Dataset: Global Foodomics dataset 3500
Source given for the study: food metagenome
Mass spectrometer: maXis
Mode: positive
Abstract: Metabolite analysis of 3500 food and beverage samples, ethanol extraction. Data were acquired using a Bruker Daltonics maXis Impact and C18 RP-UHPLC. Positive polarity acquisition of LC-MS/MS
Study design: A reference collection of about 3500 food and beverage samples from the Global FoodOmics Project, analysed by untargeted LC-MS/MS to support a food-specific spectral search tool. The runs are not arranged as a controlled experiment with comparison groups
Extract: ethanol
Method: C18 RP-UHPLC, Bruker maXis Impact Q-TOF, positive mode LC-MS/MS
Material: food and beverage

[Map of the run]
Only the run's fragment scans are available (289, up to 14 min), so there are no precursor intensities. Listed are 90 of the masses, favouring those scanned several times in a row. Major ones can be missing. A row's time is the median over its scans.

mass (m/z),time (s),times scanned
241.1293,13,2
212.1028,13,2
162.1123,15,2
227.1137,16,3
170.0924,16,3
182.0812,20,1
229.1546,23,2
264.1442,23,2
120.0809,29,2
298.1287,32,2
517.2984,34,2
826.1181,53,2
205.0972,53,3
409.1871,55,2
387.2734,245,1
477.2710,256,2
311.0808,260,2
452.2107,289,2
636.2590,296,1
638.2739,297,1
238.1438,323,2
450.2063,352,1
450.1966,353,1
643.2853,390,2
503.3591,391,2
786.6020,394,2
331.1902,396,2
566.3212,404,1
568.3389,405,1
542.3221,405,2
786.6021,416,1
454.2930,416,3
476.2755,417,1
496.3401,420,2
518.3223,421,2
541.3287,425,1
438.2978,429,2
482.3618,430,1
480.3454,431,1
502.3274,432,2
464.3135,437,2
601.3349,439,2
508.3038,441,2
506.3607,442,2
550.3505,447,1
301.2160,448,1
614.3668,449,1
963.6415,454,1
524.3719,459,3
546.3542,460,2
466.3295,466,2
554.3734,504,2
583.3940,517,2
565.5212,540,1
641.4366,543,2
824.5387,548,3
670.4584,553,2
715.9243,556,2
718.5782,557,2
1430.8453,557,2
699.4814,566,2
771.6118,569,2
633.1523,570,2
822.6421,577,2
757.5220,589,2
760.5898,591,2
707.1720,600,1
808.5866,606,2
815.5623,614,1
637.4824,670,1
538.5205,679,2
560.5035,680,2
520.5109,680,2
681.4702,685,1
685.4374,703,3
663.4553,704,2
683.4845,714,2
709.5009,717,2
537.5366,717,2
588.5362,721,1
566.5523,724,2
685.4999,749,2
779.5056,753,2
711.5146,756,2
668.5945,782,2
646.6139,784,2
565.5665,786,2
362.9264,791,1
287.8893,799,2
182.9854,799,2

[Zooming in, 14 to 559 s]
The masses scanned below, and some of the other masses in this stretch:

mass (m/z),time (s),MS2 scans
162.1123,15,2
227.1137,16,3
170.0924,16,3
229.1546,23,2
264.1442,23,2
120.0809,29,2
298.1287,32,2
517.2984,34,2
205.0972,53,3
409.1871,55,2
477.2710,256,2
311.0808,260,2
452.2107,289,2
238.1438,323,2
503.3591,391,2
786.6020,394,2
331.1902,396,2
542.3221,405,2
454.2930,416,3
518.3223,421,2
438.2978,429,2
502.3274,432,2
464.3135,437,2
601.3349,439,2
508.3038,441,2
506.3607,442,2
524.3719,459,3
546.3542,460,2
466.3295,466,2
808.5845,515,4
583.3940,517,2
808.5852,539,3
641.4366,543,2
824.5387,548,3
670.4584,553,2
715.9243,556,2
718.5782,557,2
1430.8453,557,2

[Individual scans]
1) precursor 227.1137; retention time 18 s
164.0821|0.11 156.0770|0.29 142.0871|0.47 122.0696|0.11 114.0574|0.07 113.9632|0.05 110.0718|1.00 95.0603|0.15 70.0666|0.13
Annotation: Likely Carnosine, NCCC(=O)NC(Cc1cnc[nH]1)C(=O)O (C9H14N4O3, [M+H]+).
Peak assignments:
m/z 95.0603 C5H7N2+
m/z 110.0718 C5H8N3+ histidine immonium
m/z 142.0871 C7H12NO2+ (C2H3N3O lost)
m/z 156.0770 C6H10N3O2+ (C3H5NO lost)
m/z 164.0821 C8H10N3O+ (CH5NO2 lost)
Structure candidates for C9H14N4O3 [M+H]+, most likely first:
Carnosine, NCCC(=O)NC(Cc1cnc[nH]1)C(=O)O: 0.80
not listed: 0.20

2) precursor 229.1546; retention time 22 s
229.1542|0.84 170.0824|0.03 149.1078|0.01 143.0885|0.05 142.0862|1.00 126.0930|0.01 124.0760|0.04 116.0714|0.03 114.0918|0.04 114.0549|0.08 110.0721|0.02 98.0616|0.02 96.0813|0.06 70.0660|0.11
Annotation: [M]+ of C11H21N2O3; best candidate, uncertain: Tmap, CC(C(=O)N1CCCC1C(=O)[O-])[N+](C)(C)C.
Peak assignments:
m/z 70.0660 C4H8N+
m/z 96.0813 C6H10N+
m/z 114.0549 C5H8NO2+
m/z 114.0918 C6H12NO+
m/z 142.0862 C7H12NO2+ (C4H9NO lost)
m/z 229.1542 precursor
Structure candidates, most likely first:
Tmap, CC(C(=O)N1CCCC1C(=O)[O-])[N+](C)(C)C as [M]+: 0.69
C[N+](C)(C)CCC(=O)N1CCCC1C(=O)O as [M]+ (in silico): 0.03
not listed: 0.28

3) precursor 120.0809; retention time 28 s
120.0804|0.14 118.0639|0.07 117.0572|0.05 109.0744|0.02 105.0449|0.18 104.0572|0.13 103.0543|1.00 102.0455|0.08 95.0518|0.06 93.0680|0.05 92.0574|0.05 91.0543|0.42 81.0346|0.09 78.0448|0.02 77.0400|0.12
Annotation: The ion is C8H10N+. A better scan would help confirm this.
Peak assignments:
m/z 91.0543 C7H7+ (CH3N lost)
m/z 103.0543 C8H7+ (NH3 lost)
m/z 120.0804 precursor

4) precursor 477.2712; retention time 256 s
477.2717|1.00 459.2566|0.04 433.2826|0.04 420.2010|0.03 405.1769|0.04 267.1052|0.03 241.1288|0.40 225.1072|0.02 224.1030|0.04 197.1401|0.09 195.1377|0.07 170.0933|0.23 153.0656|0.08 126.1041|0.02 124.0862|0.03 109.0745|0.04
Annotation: Ion C24H37N4O6+, likely [M+H]+ of C24H36N4O6; structure open.
Peak assignments:
m/z 153.0656 C7H9N2O2+
m/z 170.0933 C7H12N3O2+
m/z 195.1377 C12H19O2+
m/z 197.1401 C9H17N4O+
m/z 224.1030 C10H14N3O3+
m/z 241.1288 C10H17N4O3+
m/z 405.1769 C19H25N4O6+ (C5H12 lost)
m/z 433.2826 C23H37N4O4+ (CO2 lost)
m/z 477.2717 precursor

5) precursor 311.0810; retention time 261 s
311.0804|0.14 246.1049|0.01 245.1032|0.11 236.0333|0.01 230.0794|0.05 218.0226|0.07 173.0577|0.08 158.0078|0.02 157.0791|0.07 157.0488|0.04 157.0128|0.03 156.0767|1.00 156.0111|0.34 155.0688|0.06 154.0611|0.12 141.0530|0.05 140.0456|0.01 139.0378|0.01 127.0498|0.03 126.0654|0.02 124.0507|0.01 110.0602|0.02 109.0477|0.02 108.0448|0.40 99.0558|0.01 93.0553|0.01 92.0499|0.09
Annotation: Likely Sulfadimethoxine, COc1cc(NS(=O)(=O)c2ccc(N)cc2)nc(OC)n1 (C12H14N4O4S, [M+H]+). Likely class: Benzene and substituted derivatives.
Peak assignments:
m/z 92.0499 C6H6N+
m/z 108.0448 C6H6NO+
m/z 154.0611 C6H8N3O2+
m/z 156.0111 C6H6NO2S+
m/z 156.0767 C6H10N3O2+
m/z 218.0226 C6H8N3O4S+ (C6H7N lost)
m/z 245.1032 C12H13N4O2+ (H2O2S lost)
m/z 311.0804 precursor
Structure candidates for C12H14N4O4S [M+H]+, most likely first:
Sulfadimethoxine, COc1cc(NS(=O)(=O)c2ccc(N)cc2)nc(OC)n1: 0.79
sulphamoprine, COc1cc(OC)nc(NS(=O)(=O)c2ccc(N)cc2)n1: 0.09
Sulfadoxine, COc1ncnc(NS(=O)(=O)c2ccc(N)cc2)c1OC: 0.05
not listed: 0.07

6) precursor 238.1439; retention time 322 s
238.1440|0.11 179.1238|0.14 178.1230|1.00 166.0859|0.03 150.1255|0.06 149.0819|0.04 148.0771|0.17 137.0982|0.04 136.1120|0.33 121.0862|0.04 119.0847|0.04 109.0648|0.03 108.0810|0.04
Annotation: Ion C13H20NO3+, likely [M+H]+ of C13H19NO3; structure open.
Peak assignments:
m/z 108.0810 C7H10N+
m/z 136.1120 C9H14N+
m/z 178.1230 C11H16NO+ (C2H4O2 lost)
m/z 238.1440 precursor

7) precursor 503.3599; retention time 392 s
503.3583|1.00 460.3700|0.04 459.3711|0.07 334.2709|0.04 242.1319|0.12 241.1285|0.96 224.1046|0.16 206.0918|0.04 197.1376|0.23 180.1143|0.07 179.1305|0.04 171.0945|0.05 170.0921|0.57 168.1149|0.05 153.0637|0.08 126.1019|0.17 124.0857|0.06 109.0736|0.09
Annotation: Ion C28H47N4O4+, likely [M+H]+ of C28H46N4O4; structure open.

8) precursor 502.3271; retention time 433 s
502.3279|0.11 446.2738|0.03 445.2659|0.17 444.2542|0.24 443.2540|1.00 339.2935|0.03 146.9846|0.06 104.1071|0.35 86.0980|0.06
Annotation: Ion C24H50NNaO6P+, likely [M+Na]+ of C24H50NO6P; structure open. Likely class: Glycerophospholipids.
Peak assignments:
m/z 104.1071 C5H14NO+
m/z 146.9846 C4H4O4P+
m/z 443.2540 C21H41NaO6P+ (C3H9N lost)
m/z 502.3279 precursor

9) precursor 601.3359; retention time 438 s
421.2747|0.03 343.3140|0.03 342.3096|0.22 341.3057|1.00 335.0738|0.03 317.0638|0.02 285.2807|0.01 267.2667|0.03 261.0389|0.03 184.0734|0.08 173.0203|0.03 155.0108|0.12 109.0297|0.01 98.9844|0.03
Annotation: Probably LPI 18:0, C27H53O12P, as [M+H]+.
Peak assignments:
m/z 155.0108 C3H8O5P+
m/z 341.3057 C21H41O3+

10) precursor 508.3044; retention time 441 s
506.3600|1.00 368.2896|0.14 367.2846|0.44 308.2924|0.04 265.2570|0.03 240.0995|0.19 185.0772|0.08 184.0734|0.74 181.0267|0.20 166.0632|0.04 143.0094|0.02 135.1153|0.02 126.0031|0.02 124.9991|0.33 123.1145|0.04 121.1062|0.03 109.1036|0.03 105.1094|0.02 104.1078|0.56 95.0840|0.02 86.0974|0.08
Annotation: The ion is C24H47NO8P+. Likely class: Glycerophospholipids.
Peak assignments:
m/z 86.0974 C5H12N+
m/z 104.1078 C5H14NO+
m/z 124.9991 C2H6O4P+
m/z 181.0267 C5H10O5P+
m/z 184.0734 C5H15NO4P+
m/z 240.0995 C8H19NO5P+
m/z 367.2846 C22H39O4+

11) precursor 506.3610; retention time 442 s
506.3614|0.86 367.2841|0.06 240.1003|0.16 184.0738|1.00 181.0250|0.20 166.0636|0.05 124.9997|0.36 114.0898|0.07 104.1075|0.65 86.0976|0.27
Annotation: Tentatively the lipid LPC O-18:2 (C26H52NO6P, [M+H]+).
Peak assignments:
m/z 86.0976 C5H12N+
m/z 104.1075 C5H14NO+
m/z 124.9997 C2H6O4P+
m/z 166.0636 C5H13NO3P+
m/z 184.0738 C5H15NO4P+
m/z 240.1003 C8H19NO5P+
m/z 506.3614 precursor

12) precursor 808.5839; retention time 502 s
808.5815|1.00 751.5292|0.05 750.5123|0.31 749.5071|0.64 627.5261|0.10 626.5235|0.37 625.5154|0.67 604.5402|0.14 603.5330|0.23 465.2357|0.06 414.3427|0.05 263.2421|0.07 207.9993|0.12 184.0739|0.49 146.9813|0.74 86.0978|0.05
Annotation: The ion is C44H84NNaO8P+.
Peak assignments:
m/z 146.9813 C2H5NaO4P+
m/z 207.9993 C3H8NNaO6P+
m/z 626.5235 C35H74NNaO4P+
m/z 749.5071 C41H75NaO8P+ (C3H9N lost)
m/z 808.5815 precursor

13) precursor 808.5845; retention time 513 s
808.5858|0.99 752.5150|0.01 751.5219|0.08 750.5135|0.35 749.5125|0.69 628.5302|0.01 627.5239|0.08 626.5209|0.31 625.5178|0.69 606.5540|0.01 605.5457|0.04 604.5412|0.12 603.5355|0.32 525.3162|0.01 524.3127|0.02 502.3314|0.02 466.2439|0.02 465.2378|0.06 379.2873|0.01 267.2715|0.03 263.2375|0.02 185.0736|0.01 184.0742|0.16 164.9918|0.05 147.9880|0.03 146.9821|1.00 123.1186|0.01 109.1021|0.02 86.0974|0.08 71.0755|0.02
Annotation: Ion C44H84NNaO8P+, likely [M+Na]+ of C44H84NO8P; structure open. Likely class: Glycerophospholipids.
Peak assignments:
m/z 86.0974 C5H12N+
m/z 146.9821 C2H5NaO4P+
m/z 164.9918 C2H7NaO5P+
m/z 465.2378 C23H39NaO6P+
m/z 749.5125 C41H75NaO8P+ (C3H9N lost)
m/z 808.5858 precursor

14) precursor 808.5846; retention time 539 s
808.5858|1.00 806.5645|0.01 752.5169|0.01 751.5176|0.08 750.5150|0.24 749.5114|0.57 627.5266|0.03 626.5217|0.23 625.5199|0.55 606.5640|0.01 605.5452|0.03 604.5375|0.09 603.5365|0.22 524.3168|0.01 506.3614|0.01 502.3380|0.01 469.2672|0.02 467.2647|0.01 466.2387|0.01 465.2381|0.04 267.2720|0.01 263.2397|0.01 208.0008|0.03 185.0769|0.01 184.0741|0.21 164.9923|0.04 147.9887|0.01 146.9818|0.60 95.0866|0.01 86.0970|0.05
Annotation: Ion C44H84NNaO8P+, likely [M+Na]+ of C44H84NO8P; structure open. Likely class: Glycerophospholipids.
Peak assignments:
m/z 86.0970 C5H12N+
m/z 146.9818 C2H5NaO4P+
m/z 164.9923 C2H7NaO5P+
m/z 465.2381 C23H39NaO6P+
m/z 749.5114 C41H75NaO8P+ (C3H9N lost)
m/z 808.5858 precursor

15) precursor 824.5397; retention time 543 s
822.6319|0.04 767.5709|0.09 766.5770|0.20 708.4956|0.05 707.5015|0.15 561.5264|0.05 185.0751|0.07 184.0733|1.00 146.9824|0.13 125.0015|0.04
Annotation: Best ion formula, uncertain: C43H80NNaO10P+. Another ion of the same compound would help confirm this.
Peak assignments:
m/z 146.9824 C2H5NaO4P+

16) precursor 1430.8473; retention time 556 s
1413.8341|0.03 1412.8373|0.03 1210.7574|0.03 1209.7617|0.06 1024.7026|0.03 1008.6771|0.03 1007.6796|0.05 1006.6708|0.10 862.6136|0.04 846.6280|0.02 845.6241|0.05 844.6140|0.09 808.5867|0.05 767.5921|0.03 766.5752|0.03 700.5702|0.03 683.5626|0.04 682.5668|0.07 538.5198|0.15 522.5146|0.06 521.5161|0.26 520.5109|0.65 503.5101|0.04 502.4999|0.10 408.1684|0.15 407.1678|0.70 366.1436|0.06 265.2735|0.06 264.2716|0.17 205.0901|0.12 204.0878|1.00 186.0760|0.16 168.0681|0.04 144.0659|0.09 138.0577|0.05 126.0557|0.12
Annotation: Ion C68H124N3O28+, likely [M+H]+ of C68H123N3O28; structure open. Likely class: Sphingolipids.
Peak assignments:
m/z 126.0557 C6H8NO2+
m/z 144.0659 C6H10NO3+
m/z 186.0760 C8H12NO4+
m/z 204.0878 C8H14NO5+
m/z 407.1678 C16H27N2O10+
m/z 502.4999 C34H64NO+
m/z 1209.7617 C58H113O25+
Structure candidates for C68H123N3O28 [M+H]+, most likely first:
Forssman d18:1/16:0, CCCCCCCCCCCCCC=CC(O)C(COC1OC(CO)C(OC2OC(CO)C(OC3OC(CO)C(O)C(OC4OC(CO)C(O)C(OC5OC(CO)C(O)C(O)C5NC(C)=O)C4NC(C)=O)C3O)C(O)C2O)C(O)C1O)NC(=O)CCCCCCCCCCCCCCC: 0.19
i-Forssman d18:1/16:0, CCCCCCCCCCCCCC=CC(O)C(COC1OC(CO)C(OC2OC(CO)C(O)C(OC3OC(CO)C(O)C(OC4OC(CO)C(O)C(OC5OC(CO)C(O)C(O)C5NC(C)=O)C4NC(C)=O)C3O)C2O)C(O)C1O)NC(=O)CCCCCCCCCCCCCCC: 0.17
CCCCCCCCCCCCCC=CC(O)C(COC1OC(CO)C(OC2OC(CO)C(OC3OC(CO)C(O)C(OC4OC(COC5OC(CO)C(O)C(O)C5NC(C)=O)C(O)C(O)C4NC(C)=O)C3O)C(O)C2O)C(O)C1O)NC(=O)CCCCCCCCCCCCCCC: 0.04
not listed: 0.60

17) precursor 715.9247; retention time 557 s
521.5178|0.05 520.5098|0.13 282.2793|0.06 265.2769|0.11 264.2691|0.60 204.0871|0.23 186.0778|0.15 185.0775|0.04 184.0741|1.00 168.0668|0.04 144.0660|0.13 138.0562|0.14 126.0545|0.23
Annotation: By mass alone: 144.0660 C6H10NO3+, 138.0562 C7H8NO2+.

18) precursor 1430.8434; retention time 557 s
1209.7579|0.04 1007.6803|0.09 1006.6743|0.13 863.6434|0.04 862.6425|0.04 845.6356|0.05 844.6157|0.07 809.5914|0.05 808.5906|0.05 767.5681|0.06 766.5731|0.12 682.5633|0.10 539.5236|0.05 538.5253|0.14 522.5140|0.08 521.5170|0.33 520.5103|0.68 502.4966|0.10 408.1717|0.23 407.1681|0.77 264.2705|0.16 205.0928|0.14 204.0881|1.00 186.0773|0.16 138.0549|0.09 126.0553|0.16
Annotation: Ion C68H124N3O28+, likely [M+H]+ of C68H123N3O28; structure open. Likely class: Sphingolipids.
Peak assignments:
m/z 126.0553 C6H8NO2+
m/z 138.0549 C7H8NO2+
m/z 186.0773 C8H12NO4+
m/z 204.0881 C8H14NO5+
m/z 264.2705 C18H34N+
m/z 407.1681 C16H27N2O10+
m/z 1006.6743 C52H96NO17+
Structure candidates for C68H123N3O28 [M+H]+, most likely first:
Forssman d18:1/16:0, CCCCCCCCCCCCCC=CC(O)C(COC1OC(CO)C(OC2OC(CO)C(OC3OC(CO)C(O)C(OC4OC(CO)C(O)C(OC5OC(CO)C(O)C(O)C5NC(C)=O)C4NC(C)=O)C3O)C(O)C2O)C(O)C1O)NC(=O)CCCCCCCCCCCCCCC: 0.19
i-Forssman d18:1/16:0, CCCCCCCCCCCCCC=CC(O)C(COC1OC(CO)C(OC2OC(CO)C(O)C(OC3OC(CO)C(O)C(OC4OC(CO)C(O)C(OC5OC(CO)C(O)C(O)C5NC(C)=O)C4NC(C)=O)C3O)C2O)C(O)C1O)NC(=O)CCCCCCCCCCCCCCC: 0.17
CCCCCCCCCCCCCC=CC(O)C(COC1OC(CO)C(OC2OC(CO)C(OC3OC(CO)C(O)C(OC4OC(COC5OC(CO)C(O)C(O)C5NC(C)=O)C(O)C(O)C4NC(C)=O)C3O)C(O)C2O)C(O)C1O)NC(=O)CCCCCCCCCCCCCCC: 0.04
not listed: 0.60

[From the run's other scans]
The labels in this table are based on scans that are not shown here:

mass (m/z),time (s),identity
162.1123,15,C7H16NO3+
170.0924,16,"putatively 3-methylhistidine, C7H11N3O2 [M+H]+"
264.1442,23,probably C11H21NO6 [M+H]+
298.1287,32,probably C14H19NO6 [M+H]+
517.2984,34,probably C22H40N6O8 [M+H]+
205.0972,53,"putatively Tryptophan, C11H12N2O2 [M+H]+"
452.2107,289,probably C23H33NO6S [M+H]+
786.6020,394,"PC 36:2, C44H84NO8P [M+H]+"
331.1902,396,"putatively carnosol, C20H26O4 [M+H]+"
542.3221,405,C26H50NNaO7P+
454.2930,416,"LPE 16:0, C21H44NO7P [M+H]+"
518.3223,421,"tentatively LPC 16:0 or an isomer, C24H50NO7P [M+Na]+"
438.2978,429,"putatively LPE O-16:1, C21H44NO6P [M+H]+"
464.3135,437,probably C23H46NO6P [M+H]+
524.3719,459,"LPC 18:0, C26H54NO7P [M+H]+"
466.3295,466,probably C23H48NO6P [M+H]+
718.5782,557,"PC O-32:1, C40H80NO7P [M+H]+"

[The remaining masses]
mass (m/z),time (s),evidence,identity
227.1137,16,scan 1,"likely Carnosine, C9H14N4O3 [M+H]+"
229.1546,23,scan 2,"tentatively Tmap, C11H21N2O3 [M]+"
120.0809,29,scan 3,probably C8H10N+
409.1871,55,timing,probably [2M+H]+ of the molecule that gives 205.0972 (putatively Tryptophan)
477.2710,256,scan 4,probably C24H36N4O6 [M+H]+
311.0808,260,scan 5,"likely Sulfadimethoxine, C12H14N4O4S [M+H]+, often an added standard"
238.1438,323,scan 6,probably C13H19NO3 [M+H]+
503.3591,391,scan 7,probably C28H46N4O4 [M+H]+
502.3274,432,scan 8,probably C24H50NO6P [M+Na]+
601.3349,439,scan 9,"likely LPI 18:0, C27H53O12P [M+H]+"
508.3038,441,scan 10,C24H47NO8P+
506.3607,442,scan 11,"tentatively LPC O-18:2, C26H52NO6P [M+H]+"
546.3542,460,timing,probably [M+Na]+ of the molecule that gives 524.3719 (LPC 18:0)
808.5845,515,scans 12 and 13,probably C44H84NO8P [M+Na]+
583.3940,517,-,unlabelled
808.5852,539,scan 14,probably C44H84NO8P [M+Na]+
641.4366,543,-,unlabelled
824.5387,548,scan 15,tentatively C43H80NNaO10P+
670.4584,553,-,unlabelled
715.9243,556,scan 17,unlabelled
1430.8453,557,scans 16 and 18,probably C68H123N3O28 [M+H]+

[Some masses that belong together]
- At 53 s, 2 masses probably come from one molecule, putatively Tryptophan (C11H12N2O2): 205.0972 [M+H]+ and 409.1871 [2M+H]+.
- At 459 s, 2 masses probably come from one molecule, LPC 18:0 (C26H54NO7P): 524.3719 [M+H]+ and 546.3542 [M+Na]+.